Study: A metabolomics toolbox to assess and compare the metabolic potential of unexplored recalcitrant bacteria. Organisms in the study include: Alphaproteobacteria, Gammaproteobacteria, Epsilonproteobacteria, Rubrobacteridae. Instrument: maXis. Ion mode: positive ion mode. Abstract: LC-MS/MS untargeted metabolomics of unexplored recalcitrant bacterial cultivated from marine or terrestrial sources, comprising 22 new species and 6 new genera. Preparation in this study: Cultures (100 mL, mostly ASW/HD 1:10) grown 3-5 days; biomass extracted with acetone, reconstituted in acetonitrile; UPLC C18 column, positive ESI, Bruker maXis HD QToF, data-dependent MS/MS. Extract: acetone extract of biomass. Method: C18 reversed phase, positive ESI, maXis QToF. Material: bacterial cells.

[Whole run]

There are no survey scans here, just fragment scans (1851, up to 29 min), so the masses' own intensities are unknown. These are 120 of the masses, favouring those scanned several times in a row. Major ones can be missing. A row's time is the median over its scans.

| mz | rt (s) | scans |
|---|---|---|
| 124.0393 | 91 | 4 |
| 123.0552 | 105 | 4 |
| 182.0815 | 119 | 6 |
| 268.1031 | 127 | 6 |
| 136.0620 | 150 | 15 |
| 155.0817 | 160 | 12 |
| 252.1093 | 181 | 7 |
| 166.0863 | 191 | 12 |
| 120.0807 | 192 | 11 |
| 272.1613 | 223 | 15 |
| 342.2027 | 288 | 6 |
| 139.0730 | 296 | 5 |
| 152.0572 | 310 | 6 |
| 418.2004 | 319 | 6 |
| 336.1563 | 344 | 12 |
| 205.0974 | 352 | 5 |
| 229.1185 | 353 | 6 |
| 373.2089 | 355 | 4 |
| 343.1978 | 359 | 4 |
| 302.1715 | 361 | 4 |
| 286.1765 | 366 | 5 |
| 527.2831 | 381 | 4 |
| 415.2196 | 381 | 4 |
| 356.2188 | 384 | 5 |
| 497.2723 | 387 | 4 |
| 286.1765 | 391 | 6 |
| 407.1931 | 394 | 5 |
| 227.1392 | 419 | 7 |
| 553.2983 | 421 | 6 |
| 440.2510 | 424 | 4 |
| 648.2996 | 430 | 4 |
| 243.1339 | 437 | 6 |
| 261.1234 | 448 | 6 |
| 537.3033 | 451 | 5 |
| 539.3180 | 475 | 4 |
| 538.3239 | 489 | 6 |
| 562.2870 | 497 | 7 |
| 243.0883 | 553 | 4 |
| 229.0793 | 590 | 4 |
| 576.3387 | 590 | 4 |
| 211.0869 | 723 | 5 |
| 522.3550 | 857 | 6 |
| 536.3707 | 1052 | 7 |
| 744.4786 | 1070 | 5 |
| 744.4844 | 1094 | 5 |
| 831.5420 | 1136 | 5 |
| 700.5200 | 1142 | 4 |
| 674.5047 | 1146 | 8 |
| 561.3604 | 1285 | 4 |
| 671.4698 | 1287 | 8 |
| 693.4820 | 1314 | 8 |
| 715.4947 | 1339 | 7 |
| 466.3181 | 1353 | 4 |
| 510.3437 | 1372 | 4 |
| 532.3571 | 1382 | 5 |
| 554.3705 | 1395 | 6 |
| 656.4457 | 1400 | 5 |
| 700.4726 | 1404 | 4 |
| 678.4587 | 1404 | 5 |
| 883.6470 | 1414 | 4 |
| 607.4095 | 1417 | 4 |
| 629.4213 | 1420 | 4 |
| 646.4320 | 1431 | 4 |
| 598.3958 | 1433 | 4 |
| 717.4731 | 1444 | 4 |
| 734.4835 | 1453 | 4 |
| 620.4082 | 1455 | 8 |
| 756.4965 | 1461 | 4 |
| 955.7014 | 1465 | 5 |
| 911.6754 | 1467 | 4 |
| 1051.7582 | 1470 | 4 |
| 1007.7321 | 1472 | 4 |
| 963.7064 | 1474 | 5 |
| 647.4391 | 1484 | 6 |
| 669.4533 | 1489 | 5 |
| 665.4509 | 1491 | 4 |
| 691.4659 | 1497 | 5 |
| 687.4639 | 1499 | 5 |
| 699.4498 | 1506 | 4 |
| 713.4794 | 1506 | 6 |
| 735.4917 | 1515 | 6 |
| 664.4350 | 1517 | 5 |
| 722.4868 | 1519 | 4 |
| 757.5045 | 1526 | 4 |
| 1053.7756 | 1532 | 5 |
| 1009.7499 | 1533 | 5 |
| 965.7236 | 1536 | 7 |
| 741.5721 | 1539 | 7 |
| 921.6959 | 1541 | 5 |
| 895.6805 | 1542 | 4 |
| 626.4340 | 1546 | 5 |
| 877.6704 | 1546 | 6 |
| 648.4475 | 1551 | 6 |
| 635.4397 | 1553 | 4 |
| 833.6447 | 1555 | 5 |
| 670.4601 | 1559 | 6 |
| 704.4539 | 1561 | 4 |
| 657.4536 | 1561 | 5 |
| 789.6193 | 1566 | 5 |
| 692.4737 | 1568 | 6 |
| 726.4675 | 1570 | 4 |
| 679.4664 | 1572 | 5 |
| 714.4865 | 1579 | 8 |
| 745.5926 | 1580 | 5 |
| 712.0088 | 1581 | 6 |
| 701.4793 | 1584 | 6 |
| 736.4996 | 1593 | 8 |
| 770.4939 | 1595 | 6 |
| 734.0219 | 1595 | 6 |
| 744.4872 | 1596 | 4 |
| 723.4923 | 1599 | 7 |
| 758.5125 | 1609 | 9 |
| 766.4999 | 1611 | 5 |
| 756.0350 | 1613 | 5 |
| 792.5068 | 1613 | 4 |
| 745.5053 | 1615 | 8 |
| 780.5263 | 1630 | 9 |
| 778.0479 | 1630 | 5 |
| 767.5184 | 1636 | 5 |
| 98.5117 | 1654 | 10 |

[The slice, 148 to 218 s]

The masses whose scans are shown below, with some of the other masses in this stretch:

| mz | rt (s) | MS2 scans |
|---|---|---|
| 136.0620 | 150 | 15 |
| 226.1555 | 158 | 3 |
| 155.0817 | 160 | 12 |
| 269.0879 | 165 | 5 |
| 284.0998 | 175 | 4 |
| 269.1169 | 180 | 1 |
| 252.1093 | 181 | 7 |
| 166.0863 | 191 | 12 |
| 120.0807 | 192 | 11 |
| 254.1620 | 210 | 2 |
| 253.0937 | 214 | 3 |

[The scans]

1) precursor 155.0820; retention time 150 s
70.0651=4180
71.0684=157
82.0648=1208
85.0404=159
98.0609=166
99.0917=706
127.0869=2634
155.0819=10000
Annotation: Cyclo-prolylglycine, O=C1NCC(=O)N2CCCC12 or a close isomer (C7H10N2O2, [M+H]+). Estimated probability 0.92.
Annotated peaks: 155.0819 = precursor | 127.0869 = C6H11N2O+ | 99.0917 = C5H11N2+ | 82.0648 = C5H8N+ | 70.0651 = C4H8N+

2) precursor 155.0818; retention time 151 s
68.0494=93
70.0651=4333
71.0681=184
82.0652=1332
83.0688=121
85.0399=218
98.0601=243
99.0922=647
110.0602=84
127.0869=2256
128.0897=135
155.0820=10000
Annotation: Cyclo-prolylglycine, O=C1NCC(=O)N2CCCC12 or a close isomer (C7H10N2O2, [M+H]+). Estimated probability 0.92. Class: Carboxylic acids and derivatives.
Annotated peaks: 155.0820 = precursor | 127.0869 = C6H11N2O+ | 99.0922 = C5H11N2+ | 98.0601 = C5H8NO+ | 85.0399 = C3H5N2O+ | 82.0652 = C5H8N+ | 70.0651 = C4H8N+

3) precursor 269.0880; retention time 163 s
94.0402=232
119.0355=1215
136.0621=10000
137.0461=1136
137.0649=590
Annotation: The ion is C10H13N4O5+. A better scan would help confirm this.

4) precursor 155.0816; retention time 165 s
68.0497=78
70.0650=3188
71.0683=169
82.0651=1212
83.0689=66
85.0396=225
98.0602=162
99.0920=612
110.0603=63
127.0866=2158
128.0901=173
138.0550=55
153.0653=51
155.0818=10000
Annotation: Cyclo-prolylglycine, O=C1NCC(=O)N2CCCC12 or a close isomer (C7H10N2O2, [M+H]+). Estimated probability 0.91.
Annotated peaks: 155.0818 = precursor | 127.0866 = C6H11N2O+ | 99.0920 = C5H11N2+ | 98.0602 = C5H8NO+ | 85.0396 = C3H5N2O+ | 82.0651 = C5H8N+ | 70.0650 = C4H8N+

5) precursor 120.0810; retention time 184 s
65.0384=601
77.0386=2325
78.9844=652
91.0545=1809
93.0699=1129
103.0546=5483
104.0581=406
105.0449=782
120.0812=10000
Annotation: The ion is C8H10N+. Estimated probability 1.00.
Annotated peaks: 120.0812 = precursor | 103.0546 = C8H7+ | 93.0699 = C7H9+ | 91.0545 = C7H7+ | 77.0386 = C6H5+ | 65.0384 = C5H5+

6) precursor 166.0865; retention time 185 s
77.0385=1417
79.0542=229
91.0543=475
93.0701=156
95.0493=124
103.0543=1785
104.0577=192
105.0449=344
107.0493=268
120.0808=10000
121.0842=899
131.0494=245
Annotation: [M+H]+ of Phenylalanine (C9H11NO2); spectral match. NC(Cc1ccccc1)C(=O)O.
Annotated peaks: 120.0808 = C8H10N+ phenylalanine immonium | 107.0493 = C7H7O+ | 103.0543 = C8H7+ | 93.0701 = C7H9+ (*Cc1ccccc1) | 91.0543 = C7H7+ benzyl/tropylium | 79.0542 = C6H7+ (*c1ccccc1) | 77.0385 = C6H5+ phenyl

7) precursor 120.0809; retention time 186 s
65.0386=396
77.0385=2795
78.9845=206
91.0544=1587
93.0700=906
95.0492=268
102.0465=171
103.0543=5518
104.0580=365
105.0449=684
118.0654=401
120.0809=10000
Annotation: The ion is C8H10N+. May be an in-source fragment. Estimated probability 1.00.
Annotated peaks: 120.0809 = precursor | 103.0543 = C8H7+ | 93.0700 = C7H9+ | 91.0544 = C7H7+ | 77.0385 = C6H5+ | 65.0386 = C5H5+

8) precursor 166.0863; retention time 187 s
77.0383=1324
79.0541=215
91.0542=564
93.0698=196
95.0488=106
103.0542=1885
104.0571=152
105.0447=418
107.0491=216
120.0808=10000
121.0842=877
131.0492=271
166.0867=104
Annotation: Neutral formula C9H11NO2 ([M+H]+); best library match Phenylalanine, SMILES NC(Cc1ccccc1)C(=O)O.
Annotated peaks: 166.0867 = precursor | 120.0808 = C8H10N+ phenylalanine immonium | 107.0491 = C7H7O+ | 103.0542 = C8H7+ | 93.0698 = C7H9+ (*Cc1ccccc1) | 91.0542 = C7H7+ benzyl/tropylium | 79.0541 = C6H7+ (*c1ccccc1) | 77.0383 = C6H5+ phenyl

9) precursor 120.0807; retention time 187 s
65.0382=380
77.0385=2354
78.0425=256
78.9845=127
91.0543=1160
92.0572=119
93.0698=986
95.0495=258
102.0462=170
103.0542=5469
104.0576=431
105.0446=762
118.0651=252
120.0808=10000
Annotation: The ion is C8H10N+. Estimated probability 1.00.
Annotated peaks: 120.0808 = precursor | 103.0542 = C8H7+ | 93.0698 = C7H9+ | 91.0543 = C7H7+ | 77.0385 = C6H5+ | 65.0382 = C5H5+

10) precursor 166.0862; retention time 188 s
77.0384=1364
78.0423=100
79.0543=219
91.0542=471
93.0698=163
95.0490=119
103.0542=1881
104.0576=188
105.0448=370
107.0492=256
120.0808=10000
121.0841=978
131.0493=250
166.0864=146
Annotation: Neutral formula C9H11NO2 ([M+H]+); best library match Phenylalanine, SMILES NC(Cc1ccccc1)C(=O)O.
Annotated peaks: 166.0864 = precursor | 120.0808 = C8H10N+ phenylalanine immonium | 107.0492 = C7H7O+ | 103.0542 = C8H7+ | 93.0698 = C7H9+ (*Cc1ccccc1) | 91.0542 = C7H7+ benzyl/tropylium | 79.0543 = C6H7+ (*c1ccccc1) | 77.0384 = C6H5+ phenyl

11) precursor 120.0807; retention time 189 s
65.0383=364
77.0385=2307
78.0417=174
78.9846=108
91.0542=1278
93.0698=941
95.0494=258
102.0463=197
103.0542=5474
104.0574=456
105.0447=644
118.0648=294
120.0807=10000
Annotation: The ion is C8H10N+. May be an in-source fragment. Estimated probability 1.00.
Annotated peaks: 120.0807 = precursor | 103.0542 = C8H7+ | 93.0698 = C7H9+ | 91.0542 = C7H7+ | 77.0385 = C6H5+ | 65.0383 = C5H5+

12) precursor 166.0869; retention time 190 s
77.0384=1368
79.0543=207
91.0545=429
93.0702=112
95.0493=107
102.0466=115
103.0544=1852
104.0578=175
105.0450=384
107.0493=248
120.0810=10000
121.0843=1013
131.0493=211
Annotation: [M+H]+ of C9H11NO2: Phenylalanine, NC(Cc1ccccc1)C(=O)O. Estimated probability 0.94. Class: Carboxylic acids and derivatives.
Possible structures for C9H11NO2 [M+H]+ (probability): Phenylalanine, NC(Cc1ccccc1)C(=O)O, p=0.94 | none of these, p=0.06
Annotated peaks: 120.0810 = C8H10N+ phenylalanine immonium | 103.0544 = C8H7+ | 91.0545 = C7H7+ benzyl/tropylium | 77.0384 = C6H5+ phenyl

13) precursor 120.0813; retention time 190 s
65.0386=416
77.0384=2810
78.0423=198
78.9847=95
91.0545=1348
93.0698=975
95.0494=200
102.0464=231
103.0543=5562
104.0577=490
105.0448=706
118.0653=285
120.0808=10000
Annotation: The ion is C8H10N+. Estimated probability 1.00.
Annotated peaks: 120.0808 = precursor | 103.0543 = C8H7+ | 93.0698 = C7H9+ | 91.0545 = C7H7+ | 77.0384 = C6H5+ | 65.0386 = C5H5+

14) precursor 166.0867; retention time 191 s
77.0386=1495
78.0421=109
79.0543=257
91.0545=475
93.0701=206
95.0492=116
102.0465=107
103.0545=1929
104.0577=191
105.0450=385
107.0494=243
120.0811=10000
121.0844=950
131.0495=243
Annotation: Putatively Phenylalanine (C9H11NO2, [M+H]+): NC(Cc1ccccc1)C(=O)O.
Annotated peaks: 120.0811 = C8H10N+ phenylalanine immonium | 107.0494 = C7H7O+ | 103.0545 = C8H7+ | 93.0701 = C7H9+ (*Cc1ccccc1) | 91.0545 = C7H7+ benzyl/tropylium | 79.0543 = C6H7+ (*c1ccccc1) | 77.0386 = C6H5+ phenyl

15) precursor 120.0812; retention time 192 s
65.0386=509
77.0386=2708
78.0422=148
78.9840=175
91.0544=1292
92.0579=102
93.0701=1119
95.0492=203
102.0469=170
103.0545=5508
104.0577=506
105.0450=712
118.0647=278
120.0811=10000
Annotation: The ion is C8H10N+. May be an in-source fragment. Estimated probability 1.00.
Annotated peaks: 120.0811 = precursor | 103.0545 = C8H7+ | 93.0701 = C7H9+ | 91.0544 = C7H7+ | 77.0386 = C6H5+ | 65.0386 = C5H5+

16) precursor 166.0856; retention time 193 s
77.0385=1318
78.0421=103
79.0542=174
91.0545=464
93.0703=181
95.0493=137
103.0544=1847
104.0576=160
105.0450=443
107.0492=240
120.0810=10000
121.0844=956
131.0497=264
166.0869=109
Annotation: Putatively Phenylalanine (C9H11NO2, [M+H]+): c1cccc(CC(N)C(=O)O)c1.
Annotated peaks: 166.0869 = precursor | 120.0810 = C8H10N+ | 107.0492 = C7H7O+ | 103.0544 = C8H7+ | 93.0703 = C7H9+ | 91.0545 = C7H7+ | 79.0542 = C6H7+ | 77.0385 = C6H5+

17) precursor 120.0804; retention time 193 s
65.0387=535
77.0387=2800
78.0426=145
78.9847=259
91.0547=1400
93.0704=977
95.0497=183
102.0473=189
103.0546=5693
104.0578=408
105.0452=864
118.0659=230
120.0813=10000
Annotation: The ion is C8H10N+. Estimated probability 1.00.
Annotated peaks: 120.0813 = precursor | 103.0546 = C8H7+ | 93.0704 = C7H9+ | 91.0547 = C7H7+ | 77.0387 = C6H5+ | 65.0387 = C5H5+

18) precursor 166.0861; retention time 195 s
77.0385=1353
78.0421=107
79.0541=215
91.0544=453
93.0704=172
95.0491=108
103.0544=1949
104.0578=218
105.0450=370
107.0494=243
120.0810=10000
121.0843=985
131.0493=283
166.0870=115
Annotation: Neutral formula C9H11NO2 ([M+H]+); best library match Phenylalanine, SMILES C(=O)(O)C(N)Cc1ccccc1.
Annotated peaks: 166.0870 = precursor | 120.0810 = C8H10N+ phenylalanine immonium | 107.0494 = C7H7O+ | 103.0544 = C8H7+ | 93.0704 = C7H9+ (*Cc1ccccc1) | 91.0544 = C7H7+ benzyl/tropylium | 79.0541 = C6H7+ (*c1ccccc1) | 77.0385 = C6H5+ phenyl

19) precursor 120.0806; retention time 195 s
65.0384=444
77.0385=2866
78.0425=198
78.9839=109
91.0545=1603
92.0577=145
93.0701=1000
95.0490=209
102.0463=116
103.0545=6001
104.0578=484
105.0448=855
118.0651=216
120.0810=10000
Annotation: The ion is C8H10N+. May be an in-source fragment. Estimated probability 1.00.
Annotated peaks: 120.0810 = precursor | 103.0545 = C8H7+ | 93.0701 = C7H9+ | 91.0545 = C7H7+ | 77.0385 = C6H5+ | 65.0384 = C5H5+

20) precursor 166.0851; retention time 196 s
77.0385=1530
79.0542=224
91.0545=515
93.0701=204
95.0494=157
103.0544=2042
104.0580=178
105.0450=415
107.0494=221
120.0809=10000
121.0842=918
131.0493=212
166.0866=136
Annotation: [M+H]+ of C9H11NO2: Phenylalanine, NC(Cc1ccccc1)C(=O)O. Estimated probability 0.94.
Possible structures for C9H11NO2 [M+H]+ (probability): Phenylalanine, NC(Cc1ccccc1)C(=O)O, p=0.94 | none of these, p=0.06
Annotated peaks: 166.0866 = precursor | 120.0809 = C8H10N+ phenylalanine immonium | 103.0544 = C8H7+ | 91.0545 = C7H7+ benzyl/tropylium | 77.0385 = C6H5+ phenyl

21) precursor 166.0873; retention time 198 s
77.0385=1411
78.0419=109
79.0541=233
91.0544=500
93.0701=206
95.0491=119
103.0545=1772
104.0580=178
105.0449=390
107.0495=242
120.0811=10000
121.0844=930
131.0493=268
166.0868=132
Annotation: [M+H]+, C9H11NO2, NC(Cc1ccccc1)C(=O)O, Phenylalanine [level 2].
Annotated peaks: 166.0868 = precursor | 120.0811 = C8H10N+ phenylalanine immonium | 107.0495 = C7H7O+ | 103.0545 = C8H7+ | 93.0701 = C7H9+ (*Cc1ccccc1) | 91.0544 = C7H7+ benzyl/tropylium | 79.0541 = C6H7+ (*c1ccccc1) | 77.0385 = C6H5+ phenyl

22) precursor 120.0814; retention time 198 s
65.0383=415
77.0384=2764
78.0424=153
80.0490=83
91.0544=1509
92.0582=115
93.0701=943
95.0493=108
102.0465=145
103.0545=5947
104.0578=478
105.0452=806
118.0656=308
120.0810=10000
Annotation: The ion is C8H10N+. May be an in-source fragment. Estimated probability 1.00.
Annotated peaks: 120.0810 = precursor | 103.0545 = C8H7+ | 93.0701 = C7H9+ | 91.0544 = C7H7+ | 77.0384 = C6H5+ | 65.0383 = C5H5+

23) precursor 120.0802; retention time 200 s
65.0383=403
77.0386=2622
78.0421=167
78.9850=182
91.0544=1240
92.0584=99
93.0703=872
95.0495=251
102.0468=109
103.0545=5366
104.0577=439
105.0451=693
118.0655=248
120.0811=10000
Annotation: The ion is C8H10N+. Estimated probability 1.00.
Annotated peaks: 120.0811 = precursor | 103.0545 = C8H7+ | 93.0703 = C7H9+ | 91.0544 = C7H7+ | 77.0386 = C6H5+ | 65.0383 = C5H5+

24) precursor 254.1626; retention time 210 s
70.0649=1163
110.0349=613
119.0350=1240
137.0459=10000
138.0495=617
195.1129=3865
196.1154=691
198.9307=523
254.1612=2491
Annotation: Ion C11H20N5O2+, likely [M+H]+ of C11H19N5O2; structure open. Estimated probability 0.90. Class: Carboxylic acids and derivatives.
Possible structures for C11H19N5O2 [M+H]+ (probability): Verpacamide A, NC(N)=NCCCC1NC(=O)C2CCCN2C1=O, p=0.51 | none of these, p=0.49
Annotated peaks: 254.1612 = precursor | 195.1129 = C10H15N2O2+ | 137.0459 = C5H5N4O+ | 119.0350 = C5H3N4+ | 110.0349 = C4H4N3O+ | 70.0649 = C4H8N+

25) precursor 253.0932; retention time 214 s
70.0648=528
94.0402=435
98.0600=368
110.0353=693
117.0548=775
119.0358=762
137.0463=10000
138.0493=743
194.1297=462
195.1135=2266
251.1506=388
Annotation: C10H12N4O4, [M+H]+: Deoxyinosine or an isomer (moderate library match). OCC1OC(n2cnc3c(O)ncnc32)CC1O.
Annotated peaks: 137.0463 = C5H5N4O+ | 119.0358 = C5H3N4+ | 117.0548 = C5H9O3+ | 110.0353 = C4H4N3O+ | 94.0402 = C4H4N3+

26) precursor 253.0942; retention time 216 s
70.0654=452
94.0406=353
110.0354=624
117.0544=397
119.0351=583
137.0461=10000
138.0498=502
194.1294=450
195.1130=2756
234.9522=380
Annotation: Formula C10H12N4O4, ion [M+H]+. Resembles Deoxyinosine (OCC1OC(n2cnc3c(O)ncnc32)CC1O) but not peak for peak; possibly an isomer.
Annotated peaks: 137.0461 = C5H5N4O+ | 117.0544 = C5H9O3+ | 110.0354 = C4H4N3O+ | 94.0406 = C4H4N3+

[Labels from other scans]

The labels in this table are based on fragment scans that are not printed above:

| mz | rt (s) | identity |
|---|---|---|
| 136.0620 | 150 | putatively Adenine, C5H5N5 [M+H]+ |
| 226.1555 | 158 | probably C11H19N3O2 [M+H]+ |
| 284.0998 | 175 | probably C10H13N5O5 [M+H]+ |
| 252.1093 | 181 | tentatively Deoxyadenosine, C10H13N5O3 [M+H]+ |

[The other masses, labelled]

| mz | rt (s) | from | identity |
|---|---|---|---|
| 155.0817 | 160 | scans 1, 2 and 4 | Cyclo-prolylglycine or an isomer, C7H10N2O2 [M+H]+ |
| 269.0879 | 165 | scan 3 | probably C10H13N4O5+ |
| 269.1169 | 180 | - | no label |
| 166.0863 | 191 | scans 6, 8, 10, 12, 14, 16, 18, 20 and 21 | putatively Phenylalanine, C9H11NO2 [M+H]+ |
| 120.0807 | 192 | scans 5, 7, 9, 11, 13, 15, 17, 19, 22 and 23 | C8H10N+ |
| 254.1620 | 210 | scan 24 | probably C11H19N5O2 [M+H]+ |
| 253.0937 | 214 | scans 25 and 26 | tentatively Deoxyinosine or an isomer, C10H12N4O4 [M+H]+ |